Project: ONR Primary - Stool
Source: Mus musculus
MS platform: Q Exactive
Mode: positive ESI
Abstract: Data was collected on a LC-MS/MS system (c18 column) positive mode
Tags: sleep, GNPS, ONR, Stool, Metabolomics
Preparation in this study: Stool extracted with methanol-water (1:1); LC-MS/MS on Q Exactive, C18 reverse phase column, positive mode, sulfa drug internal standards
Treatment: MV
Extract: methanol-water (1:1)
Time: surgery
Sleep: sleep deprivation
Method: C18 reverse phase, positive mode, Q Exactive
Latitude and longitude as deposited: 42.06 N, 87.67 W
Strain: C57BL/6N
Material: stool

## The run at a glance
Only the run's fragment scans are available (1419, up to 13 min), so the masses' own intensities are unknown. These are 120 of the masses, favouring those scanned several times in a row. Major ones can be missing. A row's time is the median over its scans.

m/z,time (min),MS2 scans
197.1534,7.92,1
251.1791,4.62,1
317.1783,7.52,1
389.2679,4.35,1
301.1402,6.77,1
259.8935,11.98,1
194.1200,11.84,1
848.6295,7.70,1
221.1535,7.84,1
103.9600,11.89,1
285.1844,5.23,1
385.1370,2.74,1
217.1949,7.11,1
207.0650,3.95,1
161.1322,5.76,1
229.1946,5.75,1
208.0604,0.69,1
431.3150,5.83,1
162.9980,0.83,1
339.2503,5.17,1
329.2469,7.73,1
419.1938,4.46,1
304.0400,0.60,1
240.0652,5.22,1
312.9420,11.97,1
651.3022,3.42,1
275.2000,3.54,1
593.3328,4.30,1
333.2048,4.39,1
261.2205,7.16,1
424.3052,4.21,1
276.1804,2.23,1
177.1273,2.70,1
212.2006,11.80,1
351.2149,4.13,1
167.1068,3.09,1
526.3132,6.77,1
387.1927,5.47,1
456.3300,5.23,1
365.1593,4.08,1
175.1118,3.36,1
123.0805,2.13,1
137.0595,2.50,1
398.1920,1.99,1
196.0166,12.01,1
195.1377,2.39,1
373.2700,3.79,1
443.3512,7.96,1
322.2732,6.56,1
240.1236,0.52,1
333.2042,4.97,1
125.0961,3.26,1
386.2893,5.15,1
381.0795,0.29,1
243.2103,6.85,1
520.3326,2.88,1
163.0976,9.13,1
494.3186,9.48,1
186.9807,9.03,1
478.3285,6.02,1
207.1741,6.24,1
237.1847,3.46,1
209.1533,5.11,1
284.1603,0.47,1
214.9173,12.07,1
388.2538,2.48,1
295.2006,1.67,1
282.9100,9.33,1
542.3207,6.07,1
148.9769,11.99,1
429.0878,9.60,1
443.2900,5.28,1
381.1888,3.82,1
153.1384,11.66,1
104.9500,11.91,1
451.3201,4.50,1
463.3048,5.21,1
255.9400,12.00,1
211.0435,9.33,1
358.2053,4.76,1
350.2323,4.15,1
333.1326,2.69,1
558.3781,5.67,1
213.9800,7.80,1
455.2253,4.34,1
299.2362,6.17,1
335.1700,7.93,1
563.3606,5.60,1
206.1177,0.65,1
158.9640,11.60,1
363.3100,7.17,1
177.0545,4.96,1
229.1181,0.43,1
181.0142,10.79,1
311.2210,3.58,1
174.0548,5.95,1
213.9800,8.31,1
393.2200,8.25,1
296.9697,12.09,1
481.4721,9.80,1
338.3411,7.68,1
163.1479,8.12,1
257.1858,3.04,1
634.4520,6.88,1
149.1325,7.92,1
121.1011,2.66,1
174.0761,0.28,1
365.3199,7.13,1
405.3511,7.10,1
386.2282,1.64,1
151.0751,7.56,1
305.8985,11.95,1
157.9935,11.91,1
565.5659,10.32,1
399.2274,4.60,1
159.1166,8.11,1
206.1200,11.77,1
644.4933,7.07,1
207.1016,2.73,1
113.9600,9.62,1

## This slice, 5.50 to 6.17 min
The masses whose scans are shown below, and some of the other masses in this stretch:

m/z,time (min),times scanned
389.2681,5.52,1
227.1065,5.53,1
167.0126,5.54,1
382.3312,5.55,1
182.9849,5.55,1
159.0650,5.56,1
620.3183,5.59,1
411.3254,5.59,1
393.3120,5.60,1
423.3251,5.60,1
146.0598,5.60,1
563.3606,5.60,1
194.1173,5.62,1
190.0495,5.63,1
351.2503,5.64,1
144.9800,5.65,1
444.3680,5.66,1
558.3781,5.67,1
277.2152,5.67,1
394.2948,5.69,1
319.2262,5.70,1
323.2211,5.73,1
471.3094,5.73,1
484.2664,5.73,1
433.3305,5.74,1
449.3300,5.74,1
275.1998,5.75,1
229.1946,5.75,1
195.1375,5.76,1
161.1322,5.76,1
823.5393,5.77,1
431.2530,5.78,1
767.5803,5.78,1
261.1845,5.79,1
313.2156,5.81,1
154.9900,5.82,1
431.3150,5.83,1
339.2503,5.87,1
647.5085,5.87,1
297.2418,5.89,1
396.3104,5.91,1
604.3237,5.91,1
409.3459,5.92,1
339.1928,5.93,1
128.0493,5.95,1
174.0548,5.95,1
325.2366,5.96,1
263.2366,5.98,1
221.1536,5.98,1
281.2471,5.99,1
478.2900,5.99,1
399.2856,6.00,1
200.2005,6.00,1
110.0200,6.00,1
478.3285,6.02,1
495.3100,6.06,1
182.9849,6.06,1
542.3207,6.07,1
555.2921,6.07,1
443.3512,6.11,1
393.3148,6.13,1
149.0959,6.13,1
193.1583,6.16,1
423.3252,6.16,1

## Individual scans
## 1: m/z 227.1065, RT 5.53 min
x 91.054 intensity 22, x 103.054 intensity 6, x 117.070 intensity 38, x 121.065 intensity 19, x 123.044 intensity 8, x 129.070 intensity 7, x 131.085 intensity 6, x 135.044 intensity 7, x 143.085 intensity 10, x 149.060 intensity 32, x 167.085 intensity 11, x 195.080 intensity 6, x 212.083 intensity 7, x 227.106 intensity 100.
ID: Tentatively Pinosylvin methyl ether, COc1cc(O)cc(C=Cc2ccccc2)c1 (C15H14O2, [M+H]+). Confidence 0.65. Class: Stilbenes.
Structure candidates for C15H14O2 [M+H]+, most likely first: Pinosylvin methyl ether, COc1cc(O)cc(C=Cc2ccccc2)c1: 0.65 | C=C1C(OC)=CC(=O)C1C=Cc1ccccc1: 0.04 | 5-methoxy-2-[(E)-2-phenylethenyl]phenol, COc1ccc(C=Cc2ccccc2)c(O)c1: 0.03 | none of these: 0.28
Annotated peaks: 227.106 = C15H15O2+ precursor | 212.083 = C14H12O2+• | 195.080 = C14H11O+ | 167.085 = C13H11+ | 149.060 = C9H9O2+ | 143.085 = C11H11+ | 135.044 = C8H7O2+ | 131.085 = C10H11+ | 129.070 = C10H9+ | 123.044 = C7H7O2+ | 121.065 = C8H9O+ | 117.070 = C9H9+ | 103.054 = C8H7+ | 91.054 = C7H7+

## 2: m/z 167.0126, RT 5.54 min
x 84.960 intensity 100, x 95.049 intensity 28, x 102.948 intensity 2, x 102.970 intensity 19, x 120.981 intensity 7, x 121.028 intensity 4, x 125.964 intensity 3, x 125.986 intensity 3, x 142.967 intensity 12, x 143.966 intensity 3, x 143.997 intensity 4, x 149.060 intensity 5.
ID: Reads as inorganic or metal-containing ion. Confidence 0.80.

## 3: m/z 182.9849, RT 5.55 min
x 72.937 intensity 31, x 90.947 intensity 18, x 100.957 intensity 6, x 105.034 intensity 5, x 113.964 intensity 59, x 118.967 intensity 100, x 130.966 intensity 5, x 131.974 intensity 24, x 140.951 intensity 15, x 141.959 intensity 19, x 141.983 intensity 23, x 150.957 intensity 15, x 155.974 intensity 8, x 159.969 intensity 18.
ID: Reads as inorganic or metal-containing ion. Confidence 0.80.

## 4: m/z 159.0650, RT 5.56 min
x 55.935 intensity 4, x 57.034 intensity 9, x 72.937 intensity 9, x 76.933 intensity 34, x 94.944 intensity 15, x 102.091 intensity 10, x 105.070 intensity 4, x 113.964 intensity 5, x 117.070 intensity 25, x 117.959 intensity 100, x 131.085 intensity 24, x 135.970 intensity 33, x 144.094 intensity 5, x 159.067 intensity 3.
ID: Reads as inorganic or metal-containing ion. This scan alone may not settle the call. Confidence 0.78.

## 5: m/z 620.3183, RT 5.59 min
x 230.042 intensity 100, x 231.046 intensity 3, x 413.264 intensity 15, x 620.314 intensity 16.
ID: Ion formula probably C29H51NO11P+. Another ion of the same compound would help confirm this. Confidence 0.60.
Annotated peaks: 620.314 = C29H51NO11P+ precursor | 230.042 = C5H13NO7P+

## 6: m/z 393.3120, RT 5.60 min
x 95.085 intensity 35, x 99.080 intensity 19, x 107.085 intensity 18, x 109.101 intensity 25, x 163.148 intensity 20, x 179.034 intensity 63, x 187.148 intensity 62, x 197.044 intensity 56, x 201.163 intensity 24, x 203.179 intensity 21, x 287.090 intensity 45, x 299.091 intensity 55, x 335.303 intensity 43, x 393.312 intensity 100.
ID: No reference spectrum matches. No formula scored well. Fragments with one fitting formula: 163.148 C12H19+, 109.101 C8H13+, 107.085 C8H11+, 99.080 C6H11O+, 95.085 C7H11+.

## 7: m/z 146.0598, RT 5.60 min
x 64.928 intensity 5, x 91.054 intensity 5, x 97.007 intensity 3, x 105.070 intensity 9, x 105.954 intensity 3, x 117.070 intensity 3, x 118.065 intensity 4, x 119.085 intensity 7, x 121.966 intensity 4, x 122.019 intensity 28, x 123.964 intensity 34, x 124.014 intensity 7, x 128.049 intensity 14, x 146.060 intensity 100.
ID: Ion formula C9H8NO+; adduct and structure open.

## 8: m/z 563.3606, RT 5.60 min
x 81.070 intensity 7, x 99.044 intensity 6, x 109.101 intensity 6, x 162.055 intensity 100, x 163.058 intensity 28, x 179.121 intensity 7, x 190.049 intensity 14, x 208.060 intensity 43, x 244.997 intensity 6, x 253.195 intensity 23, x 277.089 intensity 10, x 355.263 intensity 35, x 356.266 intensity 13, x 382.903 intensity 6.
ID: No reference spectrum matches. No formula scored well. Fragments with one fitting formula: 109.101 C8H13+, 81.070 C6H9+.

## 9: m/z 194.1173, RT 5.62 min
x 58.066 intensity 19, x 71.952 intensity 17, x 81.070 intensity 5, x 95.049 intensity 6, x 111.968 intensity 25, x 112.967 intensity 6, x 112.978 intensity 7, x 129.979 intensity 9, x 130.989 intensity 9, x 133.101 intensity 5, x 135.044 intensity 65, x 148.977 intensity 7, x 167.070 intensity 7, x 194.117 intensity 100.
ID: Likely formula C11H16NO2 ([M]+, ion C11H16NO2+). Confidence 0.78.
Structure candidates for C11H16NO2 [M]+, most likely first: (4-carboxyphenyl)methyl-trimethylazanium, C[N+](C)(C)Cc1ccc(C(=O)O)cc1: 0.48 | (3-carboxyphenyl)methyl-trimethylazanium, C[N+](C)(C)Cc1cccc(C(=O)O)c1: 0.03 | none of these: 0.49
Annotated peaks: 194.117 = C11H16NO2+ precursor | 135.044 = C8H7O2+ | 133.101 = C10H13+ | 95.049 = C6H7O+ | 81.070 = C6H9+ | 58.066 = C3H8N+

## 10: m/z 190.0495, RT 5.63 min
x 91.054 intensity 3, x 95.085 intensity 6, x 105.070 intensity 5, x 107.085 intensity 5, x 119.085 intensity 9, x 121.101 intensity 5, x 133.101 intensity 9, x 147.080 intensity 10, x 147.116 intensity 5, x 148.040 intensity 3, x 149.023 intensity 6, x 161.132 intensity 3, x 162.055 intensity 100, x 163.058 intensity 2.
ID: Tentatively Kynurenic acid, O=C(O)c1cc(=O)c2ccccc2[nH]1 (C10H7NO3, [M+H]+). Confidence 0.55.
Structure candidates for C10H7NO3 [M+H]+, most likely first: Kynurenic acid, O=C(O)c1cc(=O)c2ccccc2[nH]1: 0.55 | none of these: 0.45
Annotated peaks: 162.055 = C9H8NO2+ | 149.023 = C8H5O3+

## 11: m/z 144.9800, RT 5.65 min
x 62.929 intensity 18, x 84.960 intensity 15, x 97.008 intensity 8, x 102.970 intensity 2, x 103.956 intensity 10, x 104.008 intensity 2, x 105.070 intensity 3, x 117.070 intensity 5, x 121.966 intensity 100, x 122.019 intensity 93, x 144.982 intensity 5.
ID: Reads as inorganic or metal-containing ion. Confidence 0.80.

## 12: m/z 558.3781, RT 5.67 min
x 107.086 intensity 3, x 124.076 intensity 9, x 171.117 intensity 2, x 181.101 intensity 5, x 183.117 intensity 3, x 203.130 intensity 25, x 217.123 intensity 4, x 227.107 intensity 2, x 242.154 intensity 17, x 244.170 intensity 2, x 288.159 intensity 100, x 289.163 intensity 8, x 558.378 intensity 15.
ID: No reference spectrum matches. Formula candidates: C33H52NO6+, score 0.86. Under C33H52NO6+: peaks explained: 288.159 C17H22NO3+, 242.154 C16H20NO+, 217.123 C14H17O2+, 181.101 C14H13+.

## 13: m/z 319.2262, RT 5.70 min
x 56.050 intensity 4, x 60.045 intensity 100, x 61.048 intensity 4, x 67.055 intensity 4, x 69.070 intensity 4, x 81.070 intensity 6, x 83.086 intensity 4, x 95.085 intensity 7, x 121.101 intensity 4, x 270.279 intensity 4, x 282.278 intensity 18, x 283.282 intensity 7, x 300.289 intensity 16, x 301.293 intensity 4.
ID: Ion formula probably C20H31O3+. Another ion of the same compound would help confirm this. Much of the strong signal is not assigned to this ion.

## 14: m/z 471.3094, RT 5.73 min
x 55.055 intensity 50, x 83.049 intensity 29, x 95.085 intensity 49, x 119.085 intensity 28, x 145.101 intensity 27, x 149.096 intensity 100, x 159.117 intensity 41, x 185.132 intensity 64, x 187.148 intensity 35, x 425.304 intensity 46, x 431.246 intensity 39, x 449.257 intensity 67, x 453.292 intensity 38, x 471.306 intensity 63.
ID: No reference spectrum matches. No formula scored well. Neutral losses: CH2O2 to 425.304. Fragments with one fitting formula: 159.117 C12H15+, 149.096 C10H13O+, 145.101 C11H13+, 119.085 C9H11+, 95.085 C7H11+, 83.049 C5H7O+, 55.055 C4H7+.

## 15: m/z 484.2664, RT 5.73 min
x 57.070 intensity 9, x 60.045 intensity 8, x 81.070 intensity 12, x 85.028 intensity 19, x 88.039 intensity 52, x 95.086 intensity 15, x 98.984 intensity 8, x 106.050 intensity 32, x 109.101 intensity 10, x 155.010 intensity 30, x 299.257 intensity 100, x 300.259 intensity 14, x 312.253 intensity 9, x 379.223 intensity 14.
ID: Tentatively the lipid LPS 15:0 (C21H42NO9P, [M+H]+). Confidence 0.59.
Annotated peaks: 379.223 = C18H36O6P+ | 312.253 = C18H34NO3+ | 299.257 = C18H35O3+ | 155.010 = C3H8O5P+ | 109.101 = C8H13+ | 106.050 = C3H8NO3+ | 98.984 = H4O4P+ | 95.086 = C7H11+ | 88.039 = C3H6NO2+ | 85.028 = C4H5O2+ | 81.070 = C6H9+ | 60.045 = C2H6NO+ | 57.070 = C4H9+

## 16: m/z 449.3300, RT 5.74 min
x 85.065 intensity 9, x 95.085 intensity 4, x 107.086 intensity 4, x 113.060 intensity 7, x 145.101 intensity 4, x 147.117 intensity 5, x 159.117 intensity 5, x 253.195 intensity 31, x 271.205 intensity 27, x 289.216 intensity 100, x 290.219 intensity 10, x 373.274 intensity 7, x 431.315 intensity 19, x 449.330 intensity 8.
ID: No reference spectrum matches. No formula scored well. Fragments with one fitting formula: 147.117 C11H15+, 113.060 C6H9O2+, 85.065 C5H9O+.

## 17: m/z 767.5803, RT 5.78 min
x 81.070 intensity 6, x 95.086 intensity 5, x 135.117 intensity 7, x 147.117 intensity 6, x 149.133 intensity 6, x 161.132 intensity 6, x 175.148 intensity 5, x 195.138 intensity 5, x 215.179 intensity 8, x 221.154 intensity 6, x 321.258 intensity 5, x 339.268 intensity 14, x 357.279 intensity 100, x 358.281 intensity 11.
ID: [M+H]+ of C48H78O7; a weak lead is CC(CCC(=O)OC1CCC2(C)C(CCC3C2CC(O)C2(C)C(C(C)CCC(=O)O)CCC32)C1)C1CCC2C3CCC4CC(O)CCC4(C)C3CC(O)C12C or something close to it. Confidence 0.51. Class: Steroids and steroid derivatives.
Annotated peaks: 357.279 = C24H37O2+ | 339.268 = C24H35O+ | 321.258 = C24H33+ | 221.154 = C14H21O2+ | 215.179 = C16H23+ | 195.138 = C12H19O2+ | 175.148 = C13H19+ | 161.132 = C12H17+ | 149.133 = C11H17+ | 147.117 = C11H15+ | 135.117 = C10H15+ | 95.086 = C7H11+ | 81.070 = C6H9+

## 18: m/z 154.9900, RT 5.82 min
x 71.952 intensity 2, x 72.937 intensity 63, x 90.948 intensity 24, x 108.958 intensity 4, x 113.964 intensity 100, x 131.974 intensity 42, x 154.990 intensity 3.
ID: Reads as inorganic or metal-containing ion. Confidence 0.80.

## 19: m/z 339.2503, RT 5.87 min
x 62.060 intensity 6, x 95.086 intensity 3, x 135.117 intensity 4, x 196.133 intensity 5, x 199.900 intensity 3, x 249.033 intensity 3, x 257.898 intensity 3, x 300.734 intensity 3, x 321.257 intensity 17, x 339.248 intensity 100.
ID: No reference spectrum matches. No formula scored well. Fragments with one fitting formula: 135.117 C10H15+, 95.086 C7H11+, 62.060 C2H8NO+.

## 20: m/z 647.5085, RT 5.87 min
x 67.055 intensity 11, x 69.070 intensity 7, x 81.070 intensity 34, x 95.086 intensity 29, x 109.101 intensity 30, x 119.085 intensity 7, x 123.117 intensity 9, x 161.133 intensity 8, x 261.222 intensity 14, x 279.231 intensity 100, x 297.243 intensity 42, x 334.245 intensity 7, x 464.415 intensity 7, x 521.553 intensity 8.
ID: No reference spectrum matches. Formula candidates: C35H72N2O6P+, score 0.14. Fragments with one fitting formula: 161.133 C12H17+, 123.117 C9H15+, 119.085 C9H11+, 109.101 C8H13+, 95.086 C7H11+, 81.070 C6H9+, 69.070 C5H9+, 67.055 C5H7+.

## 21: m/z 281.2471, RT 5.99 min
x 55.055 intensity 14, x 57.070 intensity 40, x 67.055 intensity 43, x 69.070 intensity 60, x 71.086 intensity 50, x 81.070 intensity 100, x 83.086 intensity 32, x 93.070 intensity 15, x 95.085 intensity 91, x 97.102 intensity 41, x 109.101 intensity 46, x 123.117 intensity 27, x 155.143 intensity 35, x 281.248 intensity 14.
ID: Ion formula C18H33O2+; adduct and structure open. Confidence 1.00. Class: Fatty Acyls.
Annotated peaks: 281.248 = C18H33O2+ precursor | 155.143 = C10H19O+ | 123.117 = C9H15+ | 109.101 = C8H13+ | 97.102 = C7H13+ | 95.085 = C7H11+ | 93.070 = C7H9+ | 83.086 = C6H11+ | 81.070 = C6H9+ | 71.086 = C5H11+ | 69.070 = C5H9+ | 67.055 = C5H7+ | 57.070 = C4H9+ | 55.055 = C4H7+

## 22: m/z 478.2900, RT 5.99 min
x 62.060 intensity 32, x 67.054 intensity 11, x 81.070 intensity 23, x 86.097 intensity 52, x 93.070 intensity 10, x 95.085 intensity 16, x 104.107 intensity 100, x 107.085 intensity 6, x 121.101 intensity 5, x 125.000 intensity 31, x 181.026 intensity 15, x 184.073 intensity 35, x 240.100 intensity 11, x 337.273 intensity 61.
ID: Ion formula C23H45NO7P+; adduct and structure open. Confidence 1.00. Class: Glycerophospholipids.
Annotated peaks: 337.273 = C21H37O3+ | 240.100 = C8H19NO5P+ | 184.073 = C5H15NO4P+ | 181.026 = C5H10O5P+ | 125.000 = C2H6O4P+ | 121.101 = C9H13+ | 107.085 = C8H11+ | 104.107 = C5H14NO+ | 95.085 = C7H11+ | 93.070 = C7H9+ | 86.097 = C5H12N+ | 81.070 = C6H9+ | 67.054 = C5H7+ | 62.060 = C2H8NO+

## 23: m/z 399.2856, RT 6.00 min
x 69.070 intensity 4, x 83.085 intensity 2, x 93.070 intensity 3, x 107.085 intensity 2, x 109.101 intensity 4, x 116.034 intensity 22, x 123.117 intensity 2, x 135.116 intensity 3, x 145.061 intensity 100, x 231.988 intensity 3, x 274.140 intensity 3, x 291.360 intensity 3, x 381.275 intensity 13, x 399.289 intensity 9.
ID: Ion formula C21H39N2O5+; adduct and structure open. Confidence 0.92. Class: Carboxylic acids and derivatives.
Annotated peaks: 399.289 = C21H39N2O5+ precursor | 381.275 = C21H37N2O4+ | 145.061 = C5H9N2O3+ | 116.034 = C4H6NO3+ | 109.101 = C8H13+

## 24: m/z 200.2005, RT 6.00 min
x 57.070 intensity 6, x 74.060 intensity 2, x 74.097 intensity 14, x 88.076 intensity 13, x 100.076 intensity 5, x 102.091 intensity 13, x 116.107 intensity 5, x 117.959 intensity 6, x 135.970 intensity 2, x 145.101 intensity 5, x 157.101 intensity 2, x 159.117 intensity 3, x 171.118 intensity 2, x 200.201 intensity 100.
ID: Likely formula C12H25NO ([M+H]+, ion C12H26NO+). Confidence 0.97. Class: Fatty Acyls.
Structure candidates for C12H25NO [M+H]+, most likely first: Dodecanamide, CCCCCCCCCCCC(N)=O: 0.38 | N,N-Dimethyldecanamide, CCCCCCCCCC(=O)N(C)C: 0.06 | none of these: 0.56
Annotated peaks: 200.201 = C12H26NO+ precursor | 116.107 = C6H14NO+ | 102.091 = C5H12NO+ | 100.076 = C5H10NO+ | 88.076 = C4H10NO+ | 74.097 = C4H12N+ | 74.060 = C3H8NO+ | 57.070 = C4H9+

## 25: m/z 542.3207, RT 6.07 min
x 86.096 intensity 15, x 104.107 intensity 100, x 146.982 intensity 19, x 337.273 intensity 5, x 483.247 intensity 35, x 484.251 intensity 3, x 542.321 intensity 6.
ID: Likely formula C26H50NO7P ([M+Na]+, ion C26H50NNaO7P+). Confidence 0.99. Class: Glycerophospholipids.
Annotated peaks: 542.321 = C26H50NNaO7P+ precursor | 483.247 = C23H41NaO7P+ | 337.273 = C21H37O3+ | 146.982 = C2H5NaO4P+ | 104.107 = C5H14NO+ | 86.096 = C5H12N+

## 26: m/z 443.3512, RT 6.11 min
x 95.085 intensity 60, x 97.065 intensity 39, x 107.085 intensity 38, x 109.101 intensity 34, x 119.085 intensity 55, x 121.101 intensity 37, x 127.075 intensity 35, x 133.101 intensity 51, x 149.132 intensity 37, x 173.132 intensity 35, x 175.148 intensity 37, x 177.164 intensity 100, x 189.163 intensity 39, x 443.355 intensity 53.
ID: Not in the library, but it fragments like 22-Hydoxy-2-hopen-1-one (CC(C)(O)C1CCC2(C)C1CCC1(C)C2CCC2C3(C)C(=O)C=CC(C)(C)C3CCC21C) offset by +1.9793 = +O -CH2. So [M+H]+ of C29H46O3. Treat the relationship as a lead only.
Annotated peaks: 443.355 = C29H47O3+ precursor | 189.163 = C14H21+ | 177.164 = C13H21+ | 175.148 = C13H19+ | 173.132 = C13H17+ | 149.132 = C11H17+ | 133.101 = C10H13+ | 127.075 = C7H11O2+ | 121.101 = C9H13+ | 119.085 = C9H11+ | 109.101 = C8H13+ | 107.085 = C8H11+ | 97.065 = C6H9O+ | 95.085 = C7H11+

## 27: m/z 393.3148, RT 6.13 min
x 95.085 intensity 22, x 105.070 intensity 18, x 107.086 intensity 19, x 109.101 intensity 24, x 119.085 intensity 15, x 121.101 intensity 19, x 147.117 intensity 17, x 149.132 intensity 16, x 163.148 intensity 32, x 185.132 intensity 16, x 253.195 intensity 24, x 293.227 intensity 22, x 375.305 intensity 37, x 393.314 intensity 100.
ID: Ion formula C28H41O+; adduct and structure open. Confidence 0.90.
Annotated peaks: 393.314 = C28H41O+ precursor | 375.305 = C28H39+ | 293.227 = C22H29+ | 253.195 = C19H25+ | 185.132 = C14H17+ | 163.148 = C12H19+ | 149.132 = C11H17+ | 147.117 = C11H15+ | 121.101 = C9H13+ | 119.085 = C9H11+ | 109.101 = C8H13+ | 107.086 = C8H11+ | 105.070 = C8H9+ | 95.085 = C7H11+

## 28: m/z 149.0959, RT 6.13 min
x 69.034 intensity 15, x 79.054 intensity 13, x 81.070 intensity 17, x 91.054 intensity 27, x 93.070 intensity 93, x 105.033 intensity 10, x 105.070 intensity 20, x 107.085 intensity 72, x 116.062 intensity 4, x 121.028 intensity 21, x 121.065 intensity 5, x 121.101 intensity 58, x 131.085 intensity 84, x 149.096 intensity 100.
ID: Ion formula C10H13O+; adduct and structure open. Confidence 1.00.
Annotated peaks: 149.096 = C10H13O+ precursor | 131.085 = C10H11+ | 121.101 = C9H13+ | 121.065 = C8H9O+ | 107.085 = C8H11+ | 105.070 = C8H9+ | 105.033 = C7H5O+ | 93.070 = C7H9+ | 91.054 = C7H7+ | 81.070 = C6H9+ | 79.054 = C6H7+ | 69.034 = C4H5O+

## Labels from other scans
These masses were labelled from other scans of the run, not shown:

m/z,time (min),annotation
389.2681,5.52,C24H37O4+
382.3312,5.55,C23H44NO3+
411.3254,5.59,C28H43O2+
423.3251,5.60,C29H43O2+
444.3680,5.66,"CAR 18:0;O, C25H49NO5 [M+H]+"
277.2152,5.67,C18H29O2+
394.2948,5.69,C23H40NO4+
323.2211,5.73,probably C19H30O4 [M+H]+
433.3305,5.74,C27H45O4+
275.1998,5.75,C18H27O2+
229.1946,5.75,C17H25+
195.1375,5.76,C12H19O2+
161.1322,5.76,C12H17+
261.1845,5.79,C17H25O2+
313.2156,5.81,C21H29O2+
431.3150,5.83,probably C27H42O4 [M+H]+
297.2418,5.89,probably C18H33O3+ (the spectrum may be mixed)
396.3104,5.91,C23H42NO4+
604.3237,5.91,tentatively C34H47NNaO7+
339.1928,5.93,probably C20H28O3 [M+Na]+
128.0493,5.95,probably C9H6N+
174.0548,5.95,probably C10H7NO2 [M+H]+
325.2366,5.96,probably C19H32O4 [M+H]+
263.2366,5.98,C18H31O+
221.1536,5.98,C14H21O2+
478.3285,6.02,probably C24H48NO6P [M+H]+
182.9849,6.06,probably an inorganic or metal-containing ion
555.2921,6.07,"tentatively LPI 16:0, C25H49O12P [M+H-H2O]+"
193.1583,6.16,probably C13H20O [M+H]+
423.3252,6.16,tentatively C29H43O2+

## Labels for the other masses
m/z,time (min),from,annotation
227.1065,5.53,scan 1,"tentatively Pinosylvin methyl ether, C15H14O2 [M+H]+"
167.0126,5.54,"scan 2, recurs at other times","probably an inorganic or metal-containing ion (perhaps background, or a peak's tail)"
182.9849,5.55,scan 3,probably an inorganic or metal-containing ion
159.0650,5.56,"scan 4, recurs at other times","probably an inorganic or metal-containing ion (perhaps background, or a peak's tail)"
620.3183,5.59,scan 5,tentatively C29H51NO11P+
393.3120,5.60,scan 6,unassigned
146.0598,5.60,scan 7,probably C9H8NO+
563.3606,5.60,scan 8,unassigned
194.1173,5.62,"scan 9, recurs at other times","probably C11H16NO2 [M]+ (perhaps background, or a peak's tail)"
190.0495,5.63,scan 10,"tentatively Kynurenic acid, C10H7NO3 [M+H]+"
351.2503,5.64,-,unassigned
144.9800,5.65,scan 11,probably an inorganic or metal-containing ion
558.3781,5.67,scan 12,unassigned
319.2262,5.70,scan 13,tentatively C20H31O3+ (the spectrum may be mixed)
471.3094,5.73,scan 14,unassigned
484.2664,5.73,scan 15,"tentatively LPS 15:0, C21H42NO9P [M+H]+"
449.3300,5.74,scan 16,unassigned
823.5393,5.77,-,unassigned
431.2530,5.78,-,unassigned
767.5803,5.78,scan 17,"tentatively CC(CCC(=O)OC1CCC2(C)C(CCC3C2CC(O)C2(C)C(C(C)CCC(=O)O)CCC32)C1)C1CCC2C3CCC4CC(O)CCC4(C)C3CC(O)C12C or an isomer, C48H78O7 [M+H]+"
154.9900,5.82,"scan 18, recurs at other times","probably an inorganic or metal-containing ion (perhaps background, or a peak's tail)"
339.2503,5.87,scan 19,unassigned
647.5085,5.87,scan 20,unassigned
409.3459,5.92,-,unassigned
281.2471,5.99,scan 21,C18H33O2+
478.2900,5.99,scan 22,C23H45NO7P+
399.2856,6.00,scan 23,C21H39N2O5+
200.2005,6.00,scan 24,probably C12H25NO [M+H]+
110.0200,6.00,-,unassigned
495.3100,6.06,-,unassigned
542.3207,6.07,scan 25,probably C26H50NO7P [M+Na]+
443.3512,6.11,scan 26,probably C29H46O3 [M+H]+
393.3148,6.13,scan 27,C28H41O+
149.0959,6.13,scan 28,C10H13O+